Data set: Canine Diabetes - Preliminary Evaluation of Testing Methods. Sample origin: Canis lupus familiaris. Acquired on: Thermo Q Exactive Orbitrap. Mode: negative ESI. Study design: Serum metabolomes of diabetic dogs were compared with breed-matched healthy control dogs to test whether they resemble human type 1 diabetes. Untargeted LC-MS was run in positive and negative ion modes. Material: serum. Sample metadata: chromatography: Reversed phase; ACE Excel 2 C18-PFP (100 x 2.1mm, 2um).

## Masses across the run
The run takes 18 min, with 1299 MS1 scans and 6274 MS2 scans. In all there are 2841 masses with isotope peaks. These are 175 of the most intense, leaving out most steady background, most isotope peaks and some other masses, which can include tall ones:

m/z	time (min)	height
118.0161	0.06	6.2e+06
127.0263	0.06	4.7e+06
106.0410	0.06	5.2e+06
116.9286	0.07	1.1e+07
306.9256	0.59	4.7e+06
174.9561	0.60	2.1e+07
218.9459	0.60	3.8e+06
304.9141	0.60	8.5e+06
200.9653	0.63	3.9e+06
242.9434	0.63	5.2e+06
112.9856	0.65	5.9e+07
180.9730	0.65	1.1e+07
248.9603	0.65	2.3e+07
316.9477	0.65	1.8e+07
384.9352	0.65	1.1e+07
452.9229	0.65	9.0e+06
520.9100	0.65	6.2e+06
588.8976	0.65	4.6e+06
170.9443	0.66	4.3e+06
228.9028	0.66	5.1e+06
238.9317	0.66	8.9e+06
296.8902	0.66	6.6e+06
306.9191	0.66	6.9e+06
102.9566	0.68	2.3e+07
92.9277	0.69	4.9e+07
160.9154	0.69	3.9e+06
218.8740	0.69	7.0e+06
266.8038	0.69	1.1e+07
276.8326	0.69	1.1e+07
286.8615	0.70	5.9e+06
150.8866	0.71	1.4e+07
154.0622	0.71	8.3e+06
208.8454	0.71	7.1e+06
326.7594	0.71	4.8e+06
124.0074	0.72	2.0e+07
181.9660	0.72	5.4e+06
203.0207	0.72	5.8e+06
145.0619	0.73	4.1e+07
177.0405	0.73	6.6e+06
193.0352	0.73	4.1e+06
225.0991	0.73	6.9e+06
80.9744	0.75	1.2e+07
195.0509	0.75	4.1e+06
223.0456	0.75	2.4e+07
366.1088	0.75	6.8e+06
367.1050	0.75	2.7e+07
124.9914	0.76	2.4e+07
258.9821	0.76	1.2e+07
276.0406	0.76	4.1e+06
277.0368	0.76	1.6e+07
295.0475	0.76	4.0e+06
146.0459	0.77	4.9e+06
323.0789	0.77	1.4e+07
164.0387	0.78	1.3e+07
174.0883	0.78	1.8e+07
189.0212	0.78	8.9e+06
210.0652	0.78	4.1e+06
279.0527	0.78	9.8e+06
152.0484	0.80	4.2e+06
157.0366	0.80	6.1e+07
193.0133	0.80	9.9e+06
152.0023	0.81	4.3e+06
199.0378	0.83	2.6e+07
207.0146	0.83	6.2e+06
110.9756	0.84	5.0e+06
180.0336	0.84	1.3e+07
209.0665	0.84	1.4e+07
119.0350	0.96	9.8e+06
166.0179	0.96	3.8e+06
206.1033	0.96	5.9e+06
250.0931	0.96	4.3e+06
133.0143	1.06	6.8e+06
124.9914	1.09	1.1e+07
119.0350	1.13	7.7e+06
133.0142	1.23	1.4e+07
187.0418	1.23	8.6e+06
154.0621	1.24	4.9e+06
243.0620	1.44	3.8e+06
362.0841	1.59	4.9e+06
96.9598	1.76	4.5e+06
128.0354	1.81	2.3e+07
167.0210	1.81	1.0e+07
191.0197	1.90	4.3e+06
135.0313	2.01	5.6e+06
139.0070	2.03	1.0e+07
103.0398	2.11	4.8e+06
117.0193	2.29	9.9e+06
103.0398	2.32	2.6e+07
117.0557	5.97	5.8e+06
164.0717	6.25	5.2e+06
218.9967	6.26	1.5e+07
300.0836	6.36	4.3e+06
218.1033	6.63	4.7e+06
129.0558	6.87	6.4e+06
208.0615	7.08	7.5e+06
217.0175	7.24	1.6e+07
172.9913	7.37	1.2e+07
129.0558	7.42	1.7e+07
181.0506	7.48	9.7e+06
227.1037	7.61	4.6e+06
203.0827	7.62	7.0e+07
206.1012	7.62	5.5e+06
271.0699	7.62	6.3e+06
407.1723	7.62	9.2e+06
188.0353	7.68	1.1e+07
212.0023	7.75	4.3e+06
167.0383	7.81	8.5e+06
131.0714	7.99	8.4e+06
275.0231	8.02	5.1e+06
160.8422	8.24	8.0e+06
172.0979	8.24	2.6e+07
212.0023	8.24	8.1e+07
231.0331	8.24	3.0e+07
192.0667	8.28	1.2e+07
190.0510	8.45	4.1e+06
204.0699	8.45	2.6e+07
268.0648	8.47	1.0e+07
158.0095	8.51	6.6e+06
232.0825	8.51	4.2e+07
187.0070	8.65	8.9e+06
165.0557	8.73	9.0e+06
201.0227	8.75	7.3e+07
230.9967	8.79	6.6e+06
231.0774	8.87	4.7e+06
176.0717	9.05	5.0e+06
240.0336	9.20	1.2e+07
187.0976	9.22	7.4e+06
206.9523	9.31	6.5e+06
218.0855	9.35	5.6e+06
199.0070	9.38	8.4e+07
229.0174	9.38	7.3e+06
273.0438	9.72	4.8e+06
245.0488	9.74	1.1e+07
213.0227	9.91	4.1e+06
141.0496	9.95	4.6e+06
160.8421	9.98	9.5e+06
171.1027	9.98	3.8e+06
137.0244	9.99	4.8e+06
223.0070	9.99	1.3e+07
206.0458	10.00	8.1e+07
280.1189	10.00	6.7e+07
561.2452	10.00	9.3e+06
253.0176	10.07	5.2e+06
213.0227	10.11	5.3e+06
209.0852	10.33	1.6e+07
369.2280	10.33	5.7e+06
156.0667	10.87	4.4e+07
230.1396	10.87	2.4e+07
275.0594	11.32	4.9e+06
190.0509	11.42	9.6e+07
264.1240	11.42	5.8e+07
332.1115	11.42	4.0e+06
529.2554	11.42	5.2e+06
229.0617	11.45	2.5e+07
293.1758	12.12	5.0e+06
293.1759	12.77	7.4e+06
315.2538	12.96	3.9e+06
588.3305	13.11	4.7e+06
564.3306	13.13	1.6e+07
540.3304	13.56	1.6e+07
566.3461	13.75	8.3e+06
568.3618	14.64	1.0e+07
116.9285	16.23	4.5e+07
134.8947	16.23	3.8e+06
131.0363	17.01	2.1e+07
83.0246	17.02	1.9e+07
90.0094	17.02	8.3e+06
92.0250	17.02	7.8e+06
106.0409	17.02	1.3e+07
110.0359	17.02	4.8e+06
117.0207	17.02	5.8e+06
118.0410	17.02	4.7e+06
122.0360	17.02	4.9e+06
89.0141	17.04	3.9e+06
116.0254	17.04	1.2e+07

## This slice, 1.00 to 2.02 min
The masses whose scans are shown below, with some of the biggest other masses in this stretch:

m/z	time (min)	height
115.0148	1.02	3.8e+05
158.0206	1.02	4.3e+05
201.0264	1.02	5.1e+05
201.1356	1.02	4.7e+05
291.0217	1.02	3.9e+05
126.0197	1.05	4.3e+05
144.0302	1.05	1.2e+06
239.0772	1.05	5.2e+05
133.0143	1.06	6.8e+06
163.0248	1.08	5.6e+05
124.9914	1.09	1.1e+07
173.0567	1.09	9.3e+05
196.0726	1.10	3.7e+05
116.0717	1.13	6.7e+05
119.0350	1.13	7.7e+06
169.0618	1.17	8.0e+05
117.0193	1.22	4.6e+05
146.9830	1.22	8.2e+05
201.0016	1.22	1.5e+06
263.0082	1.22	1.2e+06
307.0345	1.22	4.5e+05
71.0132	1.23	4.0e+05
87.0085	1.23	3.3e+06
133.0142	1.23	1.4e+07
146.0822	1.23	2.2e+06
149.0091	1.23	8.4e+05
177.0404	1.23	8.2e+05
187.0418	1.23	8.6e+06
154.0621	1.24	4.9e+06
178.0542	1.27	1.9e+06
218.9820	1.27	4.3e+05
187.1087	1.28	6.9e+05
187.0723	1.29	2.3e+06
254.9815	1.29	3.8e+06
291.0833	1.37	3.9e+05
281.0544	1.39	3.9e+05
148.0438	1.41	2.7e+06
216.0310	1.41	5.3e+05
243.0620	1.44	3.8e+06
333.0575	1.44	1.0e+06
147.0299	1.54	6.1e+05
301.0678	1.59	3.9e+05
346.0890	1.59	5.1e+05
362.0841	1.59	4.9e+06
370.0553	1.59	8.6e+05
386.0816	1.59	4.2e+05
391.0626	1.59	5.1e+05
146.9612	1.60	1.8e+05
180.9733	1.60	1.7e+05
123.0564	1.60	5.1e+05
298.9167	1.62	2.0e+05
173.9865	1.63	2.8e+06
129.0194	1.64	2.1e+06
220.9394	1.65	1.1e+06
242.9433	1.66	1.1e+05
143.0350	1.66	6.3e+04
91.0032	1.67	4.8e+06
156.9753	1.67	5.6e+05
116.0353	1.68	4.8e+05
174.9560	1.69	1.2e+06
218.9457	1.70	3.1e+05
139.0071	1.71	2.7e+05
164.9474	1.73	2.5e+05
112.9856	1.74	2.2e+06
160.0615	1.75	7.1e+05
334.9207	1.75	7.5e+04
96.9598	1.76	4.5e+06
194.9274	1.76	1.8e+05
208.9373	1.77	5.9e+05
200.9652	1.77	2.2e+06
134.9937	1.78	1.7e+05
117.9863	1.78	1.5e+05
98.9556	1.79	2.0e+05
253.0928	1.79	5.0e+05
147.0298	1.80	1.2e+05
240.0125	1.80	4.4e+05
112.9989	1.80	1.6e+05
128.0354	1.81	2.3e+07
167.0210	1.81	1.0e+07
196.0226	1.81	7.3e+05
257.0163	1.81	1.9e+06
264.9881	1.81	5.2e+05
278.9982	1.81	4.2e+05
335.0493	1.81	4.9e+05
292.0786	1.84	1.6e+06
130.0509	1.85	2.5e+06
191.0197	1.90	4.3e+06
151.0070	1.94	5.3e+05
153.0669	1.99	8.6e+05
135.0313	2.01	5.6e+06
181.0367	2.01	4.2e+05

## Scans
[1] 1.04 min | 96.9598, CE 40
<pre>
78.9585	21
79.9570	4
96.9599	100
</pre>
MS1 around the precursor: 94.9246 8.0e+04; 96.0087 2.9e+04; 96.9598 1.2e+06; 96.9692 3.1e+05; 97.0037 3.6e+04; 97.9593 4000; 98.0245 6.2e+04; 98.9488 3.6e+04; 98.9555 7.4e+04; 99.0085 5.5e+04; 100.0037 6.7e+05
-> Ion formula HO4S-; adduct and structure open. Possibly formed in the source.

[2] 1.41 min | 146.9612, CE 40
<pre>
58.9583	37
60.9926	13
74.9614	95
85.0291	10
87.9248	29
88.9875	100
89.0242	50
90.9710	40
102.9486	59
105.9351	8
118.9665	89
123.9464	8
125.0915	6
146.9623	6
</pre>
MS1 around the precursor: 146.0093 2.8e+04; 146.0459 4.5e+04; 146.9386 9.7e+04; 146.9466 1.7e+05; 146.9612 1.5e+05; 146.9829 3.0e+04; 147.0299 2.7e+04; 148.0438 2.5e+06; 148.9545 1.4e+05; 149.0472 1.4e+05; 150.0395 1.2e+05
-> Reads as inorganic or metal-containing ion. (p = 0.80) The spectrum may be mixed.

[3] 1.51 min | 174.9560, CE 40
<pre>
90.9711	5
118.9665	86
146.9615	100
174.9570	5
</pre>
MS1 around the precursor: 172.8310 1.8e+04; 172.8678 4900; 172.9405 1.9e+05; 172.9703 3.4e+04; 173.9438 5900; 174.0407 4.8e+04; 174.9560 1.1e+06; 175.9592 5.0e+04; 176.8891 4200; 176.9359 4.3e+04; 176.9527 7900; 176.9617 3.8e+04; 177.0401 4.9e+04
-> Probably not a sample metabolite as such: calcium adduct ion, CaC3H3O6-. (p = 0.89)

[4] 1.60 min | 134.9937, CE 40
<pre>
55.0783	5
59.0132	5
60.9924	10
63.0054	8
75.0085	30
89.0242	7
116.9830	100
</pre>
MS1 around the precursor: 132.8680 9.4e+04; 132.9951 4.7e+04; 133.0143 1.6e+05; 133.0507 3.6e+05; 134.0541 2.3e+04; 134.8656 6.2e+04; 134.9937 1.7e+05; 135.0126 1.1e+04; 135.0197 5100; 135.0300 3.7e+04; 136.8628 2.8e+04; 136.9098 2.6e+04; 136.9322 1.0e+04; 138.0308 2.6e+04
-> Ion formula probably C3H3O6-. (p = 0.51).
Peaks: m/z 116.9830 C3HO5-; m/z 60.9924 CHO3-

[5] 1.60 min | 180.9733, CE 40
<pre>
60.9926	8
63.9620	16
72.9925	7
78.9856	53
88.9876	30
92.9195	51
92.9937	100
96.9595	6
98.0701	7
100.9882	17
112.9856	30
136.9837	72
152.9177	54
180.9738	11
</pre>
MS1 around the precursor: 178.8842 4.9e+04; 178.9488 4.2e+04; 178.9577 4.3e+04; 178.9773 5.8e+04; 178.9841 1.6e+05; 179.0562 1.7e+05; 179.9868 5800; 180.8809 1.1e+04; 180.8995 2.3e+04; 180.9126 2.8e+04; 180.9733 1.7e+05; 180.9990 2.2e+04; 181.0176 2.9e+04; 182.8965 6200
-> Reads as inorganic or metal-containing ion. (p = 0.80)

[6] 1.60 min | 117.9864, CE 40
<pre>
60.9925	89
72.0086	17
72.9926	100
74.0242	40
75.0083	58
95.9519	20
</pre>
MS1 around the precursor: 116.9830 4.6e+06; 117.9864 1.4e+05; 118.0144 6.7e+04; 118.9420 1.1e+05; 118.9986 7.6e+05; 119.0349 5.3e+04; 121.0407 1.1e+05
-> Ion C3HO5-, likely [M-H]- of C3H2O5; structure open. (p = 0.72) Class: Carboxylic acids and derivatives. What was isolated is the M+1 isotope of that ion.

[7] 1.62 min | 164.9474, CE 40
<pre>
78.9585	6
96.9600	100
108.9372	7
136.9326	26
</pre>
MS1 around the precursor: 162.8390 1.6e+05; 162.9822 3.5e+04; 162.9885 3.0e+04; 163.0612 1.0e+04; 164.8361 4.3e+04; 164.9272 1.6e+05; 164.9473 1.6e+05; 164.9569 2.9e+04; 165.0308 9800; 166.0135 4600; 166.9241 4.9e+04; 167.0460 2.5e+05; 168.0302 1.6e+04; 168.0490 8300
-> Reads as inorganic or metal-containing ion. (p = 0.80) The spectrum may be mixed.

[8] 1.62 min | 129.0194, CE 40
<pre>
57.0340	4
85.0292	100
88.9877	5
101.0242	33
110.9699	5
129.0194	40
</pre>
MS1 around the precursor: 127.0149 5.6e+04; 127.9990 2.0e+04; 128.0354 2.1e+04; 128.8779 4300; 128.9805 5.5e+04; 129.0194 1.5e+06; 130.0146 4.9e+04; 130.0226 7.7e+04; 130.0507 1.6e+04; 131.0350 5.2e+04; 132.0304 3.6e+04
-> Ion formula C5H5O4-; adduct and structure open. (p = 0.99).
Peaks: m/z 129.0194 precursor; m/z 101.0242 C4H5O3-; m/z 88.9877 C2HO4-; m/z 85.0292 C4H5O2-

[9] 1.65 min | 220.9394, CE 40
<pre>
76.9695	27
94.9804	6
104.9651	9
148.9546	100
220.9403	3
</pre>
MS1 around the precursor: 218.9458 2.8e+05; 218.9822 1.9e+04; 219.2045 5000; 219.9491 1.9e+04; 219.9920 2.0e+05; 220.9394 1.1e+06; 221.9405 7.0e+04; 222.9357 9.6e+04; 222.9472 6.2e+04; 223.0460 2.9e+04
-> Reads as inorganic or metal-containing ion. (p = 0.80)

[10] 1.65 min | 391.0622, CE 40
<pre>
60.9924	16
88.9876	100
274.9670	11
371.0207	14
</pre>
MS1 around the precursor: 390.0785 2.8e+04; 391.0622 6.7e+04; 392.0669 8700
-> Reads as inorganic or metal-containing ion. (p = 0.65)

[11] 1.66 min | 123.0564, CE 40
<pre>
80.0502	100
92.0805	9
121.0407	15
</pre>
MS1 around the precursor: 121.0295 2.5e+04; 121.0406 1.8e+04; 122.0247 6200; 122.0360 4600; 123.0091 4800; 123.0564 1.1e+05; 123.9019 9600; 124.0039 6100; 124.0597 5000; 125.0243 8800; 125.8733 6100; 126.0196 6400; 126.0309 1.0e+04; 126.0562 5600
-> Ion C6H7N2O-, likely [M-H]- of C6H8N2O; structure open. (p = 0.89).
Ranked candidates for C6H8N2O [M-H]-: 2,4-diaminophenol, Nc1ccc(O)c(N)c1, p=34%; 4,6-dimethyl-1H-pyrimidin-2-one, Cc1cc(C)[nH]c(=O)n1, p=3%; not listed, p=63%
Peaks: m/z 80.0502 C5H6N-

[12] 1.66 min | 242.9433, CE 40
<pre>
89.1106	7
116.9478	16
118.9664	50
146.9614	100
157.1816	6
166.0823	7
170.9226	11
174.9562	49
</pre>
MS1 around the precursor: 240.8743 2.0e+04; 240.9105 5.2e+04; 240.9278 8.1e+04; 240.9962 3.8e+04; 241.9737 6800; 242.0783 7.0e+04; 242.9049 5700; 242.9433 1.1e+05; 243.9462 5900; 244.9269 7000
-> Reads as inorganic or metal-containing ion. (p = 0.80)

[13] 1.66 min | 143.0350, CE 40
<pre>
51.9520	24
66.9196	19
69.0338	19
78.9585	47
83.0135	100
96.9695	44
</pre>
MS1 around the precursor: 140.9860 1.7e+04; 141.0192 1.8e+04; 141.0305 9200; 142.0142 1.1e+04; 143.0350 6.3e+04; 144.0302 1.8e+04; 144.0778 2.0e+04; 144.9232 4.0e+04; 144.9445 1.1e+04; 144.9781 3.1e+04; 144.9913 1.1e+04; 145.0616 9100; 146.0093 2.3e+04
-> Ion formula probably C6H7O4-. Some main peaks are unassigned, so the spectrum may be mixed.

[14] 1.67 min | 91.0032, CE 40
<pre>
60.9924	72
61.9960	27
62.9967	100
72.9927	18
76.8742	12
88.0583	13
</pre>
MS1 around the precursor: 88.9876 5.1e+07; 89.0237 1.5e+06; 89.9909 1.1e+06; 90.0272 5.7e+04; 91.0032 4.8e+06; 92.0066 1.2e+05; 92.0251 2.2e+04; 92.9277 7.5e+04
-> Losses from the precursor: H2O to 72.9927, CH2O to 60.9924.

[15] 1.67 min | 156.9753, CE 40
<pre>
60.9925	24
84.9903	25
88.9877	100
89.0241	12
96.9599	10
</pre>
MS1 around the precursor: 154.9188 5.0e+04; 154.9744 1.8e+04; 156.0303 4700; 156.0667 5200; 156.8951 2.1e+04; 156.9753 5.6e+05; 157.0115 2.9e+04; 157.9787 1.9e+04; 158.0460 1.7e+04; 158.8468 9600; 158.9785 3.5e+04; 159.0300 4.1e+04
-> Probably not a sample metabolite as such: magnesium adduct ion, MgC5H2O3Na-. (p = 0.51)

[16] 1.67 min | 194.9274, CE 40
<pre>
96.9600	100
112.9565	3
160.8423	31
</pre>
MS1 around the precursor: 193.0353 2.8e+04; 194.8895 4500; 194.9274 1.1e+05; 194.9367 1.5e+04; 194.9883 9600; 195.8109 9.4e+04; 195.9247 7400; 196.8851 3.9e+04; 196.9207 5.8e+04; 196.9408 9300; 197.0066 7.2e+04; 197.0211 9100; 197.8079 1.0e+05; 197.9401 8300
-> Reads as inorganic or metal-containing ion. A better scan would help confirm this. (p = 0.78)

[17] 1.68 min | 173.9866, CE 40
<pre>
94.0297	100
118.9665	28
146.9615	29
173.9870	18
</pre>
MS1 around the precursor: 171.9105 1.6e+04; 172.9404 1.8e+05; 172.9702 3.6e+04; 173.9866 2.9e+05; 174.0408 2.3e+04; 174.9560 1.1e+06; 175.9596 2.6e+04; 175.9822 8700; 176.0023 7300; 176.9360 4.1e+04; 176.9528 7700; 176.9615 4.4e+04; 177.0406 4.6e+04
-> Ion C5H4NO4S-, likely [M-H]- of C5H5NO4S; structure open. (p = 0.99).
Peaks: m/z 173.9870 precursor; m/z 94.0297 C5H4NO-

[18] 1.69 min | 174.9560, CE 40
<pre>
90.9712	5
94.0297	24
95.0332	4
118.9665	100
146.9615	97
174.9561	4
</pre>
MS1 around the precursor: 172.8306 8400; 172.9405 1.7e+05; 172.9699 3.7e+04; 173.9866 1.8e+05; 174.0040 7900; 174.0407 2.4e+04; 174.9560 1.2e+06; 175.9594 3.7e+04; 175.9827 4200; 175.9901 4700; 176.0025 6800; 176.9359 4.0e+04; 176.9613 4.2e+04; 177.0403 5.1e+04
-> Probably not a sample metabolite as such: calcium adduct ion, CaC3H3O6-. (p = 0.89)

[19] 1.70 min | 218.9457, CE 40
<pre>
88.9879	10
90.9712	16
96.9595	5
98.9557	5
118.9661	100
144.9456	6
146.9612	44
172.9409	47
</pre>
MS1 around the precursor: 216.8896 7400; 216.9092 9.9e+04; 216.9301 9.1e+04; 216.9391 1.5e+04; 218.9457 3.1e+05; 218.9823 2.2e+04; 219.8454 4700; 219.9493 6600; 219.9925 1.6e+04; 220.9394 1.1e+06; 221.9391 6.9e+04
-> Reads as inorganic or metal-containing ion. (p = 0.80)

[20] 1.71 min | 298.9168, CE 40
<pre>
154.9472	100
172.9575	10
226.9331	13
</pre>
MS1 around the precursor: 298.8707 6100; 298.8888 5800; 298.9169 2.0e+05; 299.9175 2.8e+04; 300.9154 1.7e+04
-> Reads as inorganic or metal-containing ion. (p = 0.80)

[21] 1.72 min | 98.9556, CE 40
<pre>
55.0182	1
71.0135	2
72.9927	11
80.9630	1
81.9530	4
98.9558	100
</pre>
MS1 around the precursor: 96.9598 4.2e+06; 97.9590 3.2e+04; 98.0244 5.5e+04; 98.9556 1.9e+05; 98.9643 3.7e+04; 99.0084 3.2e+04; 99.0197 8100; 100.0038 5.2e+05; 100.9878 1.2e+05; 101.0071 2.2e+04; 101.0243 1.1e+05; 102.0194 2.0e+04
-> No confident match or formula.

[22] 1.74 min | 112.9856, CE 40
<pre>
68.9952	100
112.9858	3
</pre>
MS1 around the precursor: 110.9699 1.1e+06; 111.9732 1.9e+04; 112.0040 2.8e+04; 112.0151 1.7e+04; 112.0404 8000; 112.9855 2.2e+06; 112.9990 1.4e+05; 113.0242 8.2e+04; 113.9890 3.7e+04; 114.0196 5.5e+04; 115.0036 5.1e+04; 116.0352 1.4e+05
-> [M-H]- of C2HF3O2, probably Trifluoroacetic acid, O=C(O)C(F)(F)F. A better scan would help confirm this. (p = 0.77).
Ranked candidates for C2HF3O2 [M-H]-: Trifluoroacetic acid, O=C(O)C(F)(F)F, p=77%; not listed, p=23%
Peaks: m/z 112.9858 precursor; m/z 68.9952 CF3-

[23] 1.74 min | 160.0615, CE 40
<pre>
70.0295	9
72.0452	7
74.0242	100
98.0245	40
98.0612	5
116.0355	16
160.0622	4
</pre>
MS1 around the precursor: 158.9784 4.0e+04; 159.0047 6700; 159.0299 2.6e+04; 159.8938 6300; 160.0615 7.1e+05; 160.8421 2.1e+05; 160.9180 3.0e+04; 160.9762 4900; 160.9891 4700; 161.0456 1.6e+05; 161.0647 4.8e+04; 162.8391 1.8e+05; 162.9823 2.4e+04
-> Level 2: C6H11NO4 | [M-H]- | CC(=O)NC(C(=O)O)C(C)O.
Peaks: m/z 160.0622 precursor; m/z 116.0355 C4H6NO3-; m/z 98.0245 C4H4NO2-; m/z 74.0242 C2H4NO2- glycinate; m/z 72.0452 C3H6NO-; m/z 70.0295 C3H4NO-

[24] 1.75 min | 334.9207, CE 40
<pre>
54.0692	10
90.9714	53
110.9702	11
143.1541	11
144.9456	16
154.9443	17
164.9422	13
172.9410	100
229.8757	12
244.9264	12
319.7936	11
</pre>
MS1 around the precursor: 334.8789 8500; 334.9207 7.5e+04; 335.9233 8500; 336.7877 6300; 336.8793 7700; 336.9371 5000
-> Reads as inorganic or metal-containing ion. (p = 0.80)

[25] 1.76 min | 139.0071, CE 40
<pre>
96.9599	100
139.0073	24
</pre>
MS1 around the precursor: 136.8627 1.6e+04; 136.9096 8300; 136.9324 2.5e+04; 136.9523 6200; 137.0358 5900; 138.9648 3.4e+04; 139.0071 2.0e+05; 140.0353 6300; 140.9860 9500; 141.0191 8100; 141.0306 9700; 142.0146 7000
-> Ion C3H7O4S-, likely [M-H]- of C3H8O4S; structure open. (p = 0.92). Class: Organic sulfuric acids and derivatives. A better scan would help confirm this.
Ranked candidates for C3H8O4S [M-H]-: propan-2-yl hydrogen sulfate, CC(C)OS(=O)(=O)O, p=24%; propyl hydrogen sulfate, CCCOS(=O)(=O)O, p=17%; not listed, p=59%
Peaks: m/z 139.0073 precursor; m/z 96.9599 HO4S-

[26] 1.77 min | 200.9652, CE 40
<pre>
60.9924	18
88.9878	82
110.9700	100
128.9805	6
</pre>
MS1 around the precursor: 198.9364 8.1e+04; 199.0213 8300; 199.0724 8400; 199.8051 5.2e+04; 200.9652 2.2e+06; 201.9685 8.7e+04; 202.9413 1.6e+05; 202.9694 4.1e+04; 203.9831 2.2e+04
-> Reads as inorganic or metal-containing ion. (p = 0.80)

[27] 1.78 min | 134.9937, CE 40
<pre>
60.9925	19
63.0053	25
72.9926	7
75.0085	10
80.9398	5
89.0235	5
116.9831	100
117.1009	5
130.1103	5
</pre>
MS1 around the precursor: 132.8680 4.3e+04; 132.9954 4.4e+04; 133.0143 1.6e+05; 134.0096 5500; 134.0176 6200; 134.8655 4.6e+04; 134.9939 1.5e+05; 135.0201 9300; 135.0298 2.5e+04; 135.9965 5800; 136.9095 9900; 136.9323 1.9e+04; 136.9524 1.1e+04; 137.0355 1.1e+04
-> Ion formula probably C3H3O6-. (p = 0.51).
Peaks: m/z 116.9831 C3HO5-; m/z 72.9926 C2HO3-; m/z 60.9925 CHO3-

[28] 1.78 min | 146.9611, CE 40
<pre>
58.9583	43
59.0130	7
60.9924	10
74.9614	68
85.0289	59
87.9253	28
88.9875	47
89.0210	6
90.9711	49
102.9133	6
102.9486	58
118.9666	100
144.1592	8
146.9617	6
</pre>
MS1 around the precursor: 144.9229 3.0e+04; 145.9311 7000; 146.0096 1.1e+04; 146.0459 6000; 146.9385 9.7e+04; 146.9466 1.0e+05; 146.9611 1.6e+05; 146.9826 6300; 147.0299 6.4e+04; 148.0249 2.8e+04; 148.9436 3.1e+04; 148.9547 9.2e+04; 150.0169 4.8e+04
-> Reads as inorganic or metal-containing ion. (p = 0.80) The spectrum may be mixed.

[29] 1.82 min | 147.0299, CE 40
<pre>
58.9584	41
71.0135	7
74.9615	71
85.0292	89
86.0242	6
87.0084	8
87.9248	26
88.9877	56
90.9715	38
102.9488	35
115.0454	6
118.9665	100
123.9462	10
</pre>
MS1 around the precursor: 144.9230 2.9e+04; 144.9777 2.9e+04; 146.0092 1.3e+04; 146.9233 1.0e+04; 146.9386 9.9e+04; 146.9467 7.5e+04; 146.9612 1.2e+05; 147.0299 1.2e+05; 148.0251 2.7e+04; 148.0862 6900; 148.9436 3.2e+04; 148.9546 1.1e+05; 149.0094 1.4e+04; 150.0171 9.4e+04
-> Ion formula C5H7O5-; adduct and structure open. Some main peaks are unassigned, so the spectrum may be mixed. The spectrum may be mixed.

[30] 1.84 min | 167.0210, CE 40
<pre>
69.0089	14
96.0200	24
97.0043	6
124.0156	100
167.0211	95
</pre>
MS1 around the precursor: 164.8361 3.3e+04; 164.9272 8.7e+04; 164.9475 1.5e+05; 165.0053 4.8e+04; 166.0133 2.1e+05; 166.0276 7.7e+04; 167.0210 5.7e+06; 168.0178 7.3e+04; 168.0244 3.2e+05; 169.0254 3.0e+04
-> Putatively Uric acid (C5H4N4O3, [M-H]-): O=c1[nH]c(=O)c2[nH]c(=O)[nH]c2[nH]1.
Peaks: m/z 167.0211 precursor; m/z 124.0156 C4H2N3O2-; m/z 97.0043 C3HN2O2-; m/z 96.0200 C3H2N3O-; m/z 69.0089 C2HN2O-

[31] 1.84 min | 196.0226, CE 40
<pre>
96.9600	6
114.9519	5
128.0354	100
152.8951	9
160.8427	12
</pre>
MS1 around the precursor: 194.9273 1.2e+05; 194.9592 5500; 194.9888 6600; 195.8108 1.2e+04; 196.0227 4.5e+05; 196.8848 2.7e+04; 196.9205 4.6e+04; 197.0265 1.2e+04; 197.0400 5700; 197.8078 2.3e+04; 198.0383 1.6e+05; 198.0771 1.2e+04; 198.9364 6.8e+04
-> Ion formula C6H7NNaO5-; adduct and structure open. This ion alone may not settle the call. (p = 0.98).
Peaks: m/z 128.0354 C5H6NO3-

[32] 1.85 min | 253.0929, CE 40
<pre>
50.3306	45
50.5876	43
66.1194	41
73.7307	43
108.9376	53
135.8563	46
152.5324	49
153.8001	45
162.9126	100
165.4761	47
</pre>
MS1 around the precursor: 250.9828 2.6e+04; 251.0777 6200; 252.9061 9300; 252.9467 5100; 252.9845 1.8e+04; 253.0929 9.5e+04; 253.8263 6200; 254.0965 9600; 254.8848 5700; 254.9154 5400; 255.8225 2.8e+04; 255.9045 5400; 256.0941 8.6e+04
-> Ion formula probably C9H17O8-. Some main peaks are unassigned, so the spectrum may be mixed.

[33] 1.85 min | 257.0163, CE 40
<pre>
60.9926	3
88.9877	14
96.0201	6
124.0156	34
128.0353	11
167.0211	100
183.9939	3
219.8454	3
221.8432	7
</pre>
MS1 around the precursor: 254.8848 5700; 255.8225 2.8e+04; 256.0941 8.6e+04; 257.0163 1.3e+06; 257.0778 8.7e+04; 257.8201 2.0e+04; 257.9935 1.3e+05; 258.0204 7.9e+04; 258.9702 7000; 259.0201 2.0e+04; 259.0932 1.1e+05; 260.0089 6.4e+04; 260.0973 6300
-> Ion formula probably C7H5N4O7-. (p = 0.58).
Peaks: m/z 167.0211 C5H3N4O3-; m/z 124.0156 C4H2N3O2-; m/z 96.0201 C3H2N3O-; m/z 88.9877 C2HO4-

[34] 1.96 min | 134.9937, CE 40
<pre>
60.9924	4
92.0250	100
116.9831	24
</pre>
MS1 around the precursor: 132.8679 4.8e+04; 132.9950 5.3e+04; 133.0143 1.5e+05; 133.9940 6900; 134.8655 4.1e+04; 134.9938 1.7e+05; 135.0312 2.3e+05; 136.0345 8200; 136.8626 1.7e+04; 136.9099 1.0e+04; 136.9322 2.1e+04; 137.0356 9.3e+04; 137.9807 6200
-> Ion formula probably C3H3O6-. This ion alone may not settle the call. The spectrum may be mixed.

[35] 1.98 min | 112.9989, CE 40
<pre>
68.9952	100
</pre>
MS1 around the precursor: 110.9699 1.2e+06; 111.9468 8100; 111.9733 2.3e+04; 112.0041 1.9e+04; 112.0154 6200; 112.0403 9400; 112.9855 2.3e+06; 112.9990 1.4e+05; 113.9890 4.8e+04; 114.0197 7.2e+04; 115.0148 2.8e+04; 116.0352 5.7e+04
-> Ion formula probably C3HN2O3-. A better scan would help confirm this. Some main peaks are unassigned, so the spectrum may be mixed. The spectrum may be mixed.

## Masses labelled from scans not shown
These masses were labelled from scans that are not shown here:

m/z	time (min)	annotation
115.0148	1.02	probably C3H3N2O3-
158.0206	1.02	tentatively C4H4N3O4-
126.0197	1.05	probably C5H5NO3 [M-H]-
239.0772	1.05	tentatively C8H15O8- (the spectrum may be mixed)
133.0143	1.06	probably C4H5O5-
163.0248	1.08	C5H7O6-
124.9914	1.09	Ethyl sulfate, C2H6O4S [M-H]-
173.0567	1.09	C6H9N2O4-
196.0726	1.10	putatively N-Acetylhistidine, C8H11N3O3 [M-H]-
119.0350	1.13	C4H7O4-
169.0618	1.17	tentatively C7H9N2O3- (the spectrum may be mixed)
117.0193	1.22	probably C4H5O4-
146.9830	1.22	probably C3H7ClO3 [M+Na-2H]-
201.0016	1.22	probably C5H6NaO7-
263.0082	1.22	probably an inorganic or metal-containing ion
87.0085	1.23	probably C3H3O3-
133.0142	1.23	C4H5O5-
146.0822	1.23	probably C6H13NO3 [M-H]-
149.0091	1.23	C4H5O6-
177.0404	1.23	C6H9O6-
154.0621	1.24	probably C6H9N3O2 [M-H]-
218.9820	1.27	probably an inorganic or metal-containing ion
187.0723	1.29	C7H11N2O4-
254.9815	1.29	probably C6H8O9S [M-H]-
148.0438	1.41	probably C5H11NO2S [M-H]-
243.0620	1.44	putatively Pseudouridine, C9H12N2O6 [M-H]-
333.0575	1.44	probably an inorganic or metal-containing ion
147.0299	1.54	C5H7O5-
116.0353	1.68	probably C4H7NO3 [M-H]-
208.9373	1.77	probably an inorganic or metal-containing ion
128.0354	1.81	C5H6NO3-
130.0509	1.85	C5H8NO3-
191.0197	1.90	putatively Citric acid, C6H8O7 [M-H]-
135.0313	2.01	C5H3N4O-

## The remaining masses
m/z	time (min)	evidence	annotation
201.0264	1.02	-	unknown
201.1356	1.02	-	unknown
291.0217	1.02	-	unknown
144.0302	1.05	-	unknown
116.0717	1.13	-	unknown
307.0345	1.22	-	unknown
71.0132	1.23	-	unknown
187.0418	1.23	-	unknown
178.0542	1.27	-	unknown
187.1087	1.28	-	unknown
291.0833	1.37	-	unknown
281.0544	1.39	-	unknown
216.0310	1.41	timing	probably [M-H+HCOONa]- of the molecule that gives 148.0438 (C5H11NO2S)
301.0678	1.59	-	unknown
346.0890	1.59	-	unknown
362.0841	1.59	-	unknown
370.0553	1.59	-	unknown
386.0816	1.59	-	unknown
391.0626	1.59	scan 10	probably an inorganic or metal-containing ion
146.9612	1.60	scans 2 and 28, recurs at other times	probably an inorganic or metal-containing ion (perhaps background, or a peak's tail)
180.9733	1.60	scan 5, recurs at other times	probably an inorganic or metal-containing ion (perhaps background, or a peak's tail)
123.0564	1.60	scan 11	probably C6H8N2O [M-H]-
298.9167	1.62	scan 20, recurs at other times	probably an inorganic or metal-containing ion (perhaps background, or a peak's tail)
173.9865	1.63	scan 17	probably C5H5NO4S [M-H]-
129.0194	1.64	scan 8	C5H5O4-
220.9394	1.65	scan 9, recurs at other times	probably an inorganic or metal-containing ion (perhaps background, or a peak's tail)
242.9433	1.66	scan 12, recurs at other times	probably an inorganic or metal-containing ion (perhaps background, or a peak's tail)
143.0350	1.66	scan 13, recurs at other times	tentatively C6H7O4- (the spectrum may be mixed) (perhaps background, or a peak's tail)
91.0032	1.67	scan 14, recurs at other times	unknown (perhaps background, or a peak's tail)
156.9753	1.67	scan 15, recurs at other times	probably a magnesium adduct ion (perhaps background, or a peak's tail)
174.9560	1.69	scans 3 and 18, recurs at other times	probably a calcium adduct ion (perhaps background, or a peak's tail)
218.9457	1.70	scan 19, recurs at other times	probably an inorganic or metal-containing ion (perhaps background, or a peak's tail)
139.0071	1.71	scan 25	probably C3H8O4S [M-H]-
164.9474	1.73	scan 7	probably an inorganic or metal-containing ion
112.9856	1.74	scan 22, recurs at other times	likely Trifluoroacetic acid, C2HF3O2 [M-H]-, usually a lab contaminant (perhaps background, or a peak's tail)
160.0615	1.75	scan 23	putatively CC(=O)NC(C(=O)O)C(C)O, C6H11NO4 [M-H]-
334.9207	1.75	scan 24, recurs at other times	probably an inorganic or metal-containing ion (perhaps background, or a peak's tail)
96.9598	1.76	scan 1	probably HO4S-
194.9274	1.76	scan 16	probably an inorganic or metal-containing ion
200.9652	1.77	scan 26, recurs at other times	probably an inorganic or metal-containing ion (perhaps background, or a peak's tail)
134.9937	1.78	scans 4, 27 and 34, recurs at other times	tentatively C3H3O6- (perhaps background, or a peak's tail)
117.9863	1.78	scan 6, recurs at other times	perhaps an isotope peak of C3HO5- (perhaps background, or a peak's tail)
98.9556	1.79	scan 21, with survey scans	probably an isotope peak of 96.9598
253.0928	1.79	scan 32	tentatively C9H17O8- (the spectrum may be mixed)
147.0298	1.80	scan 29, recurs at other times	probably C5H7O5- (the spectrum may be mixed) (perhaps background, or a peak's tail)
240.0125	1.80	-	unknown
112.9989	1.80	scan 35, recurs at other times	tentatively C3HN2O3- (the spectrum may be mixed) (perhaps background, or a peak's tail)
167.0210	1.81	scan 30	putatively Uric acid, C5H4N4O3 [M-H]-
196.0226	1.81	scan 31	probably C6H7NNaO5-
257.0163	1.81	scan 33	tentatively C7H5N4O7-
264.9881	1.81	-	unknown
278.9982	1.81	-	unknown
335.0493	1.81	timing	probably [2M-H]- of the molecule that gives 167.0210 (putatively Uric acid)
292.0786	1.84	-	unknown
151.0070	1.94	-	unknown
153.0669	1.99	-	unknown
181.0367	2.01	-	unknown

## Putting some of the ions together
- At 1.41 min, 2 masses probably come from one molecule, C5H11NO2S: 148.0438 [M-H]- and 216.0310 [M-H+HCOONa]-.
- At 1.81 min, 2 masses probably come from one molecule, putatively Uric acid (C5H4N4O3): 167.0210 [M-H]- and 335.0493 [2M-H]-.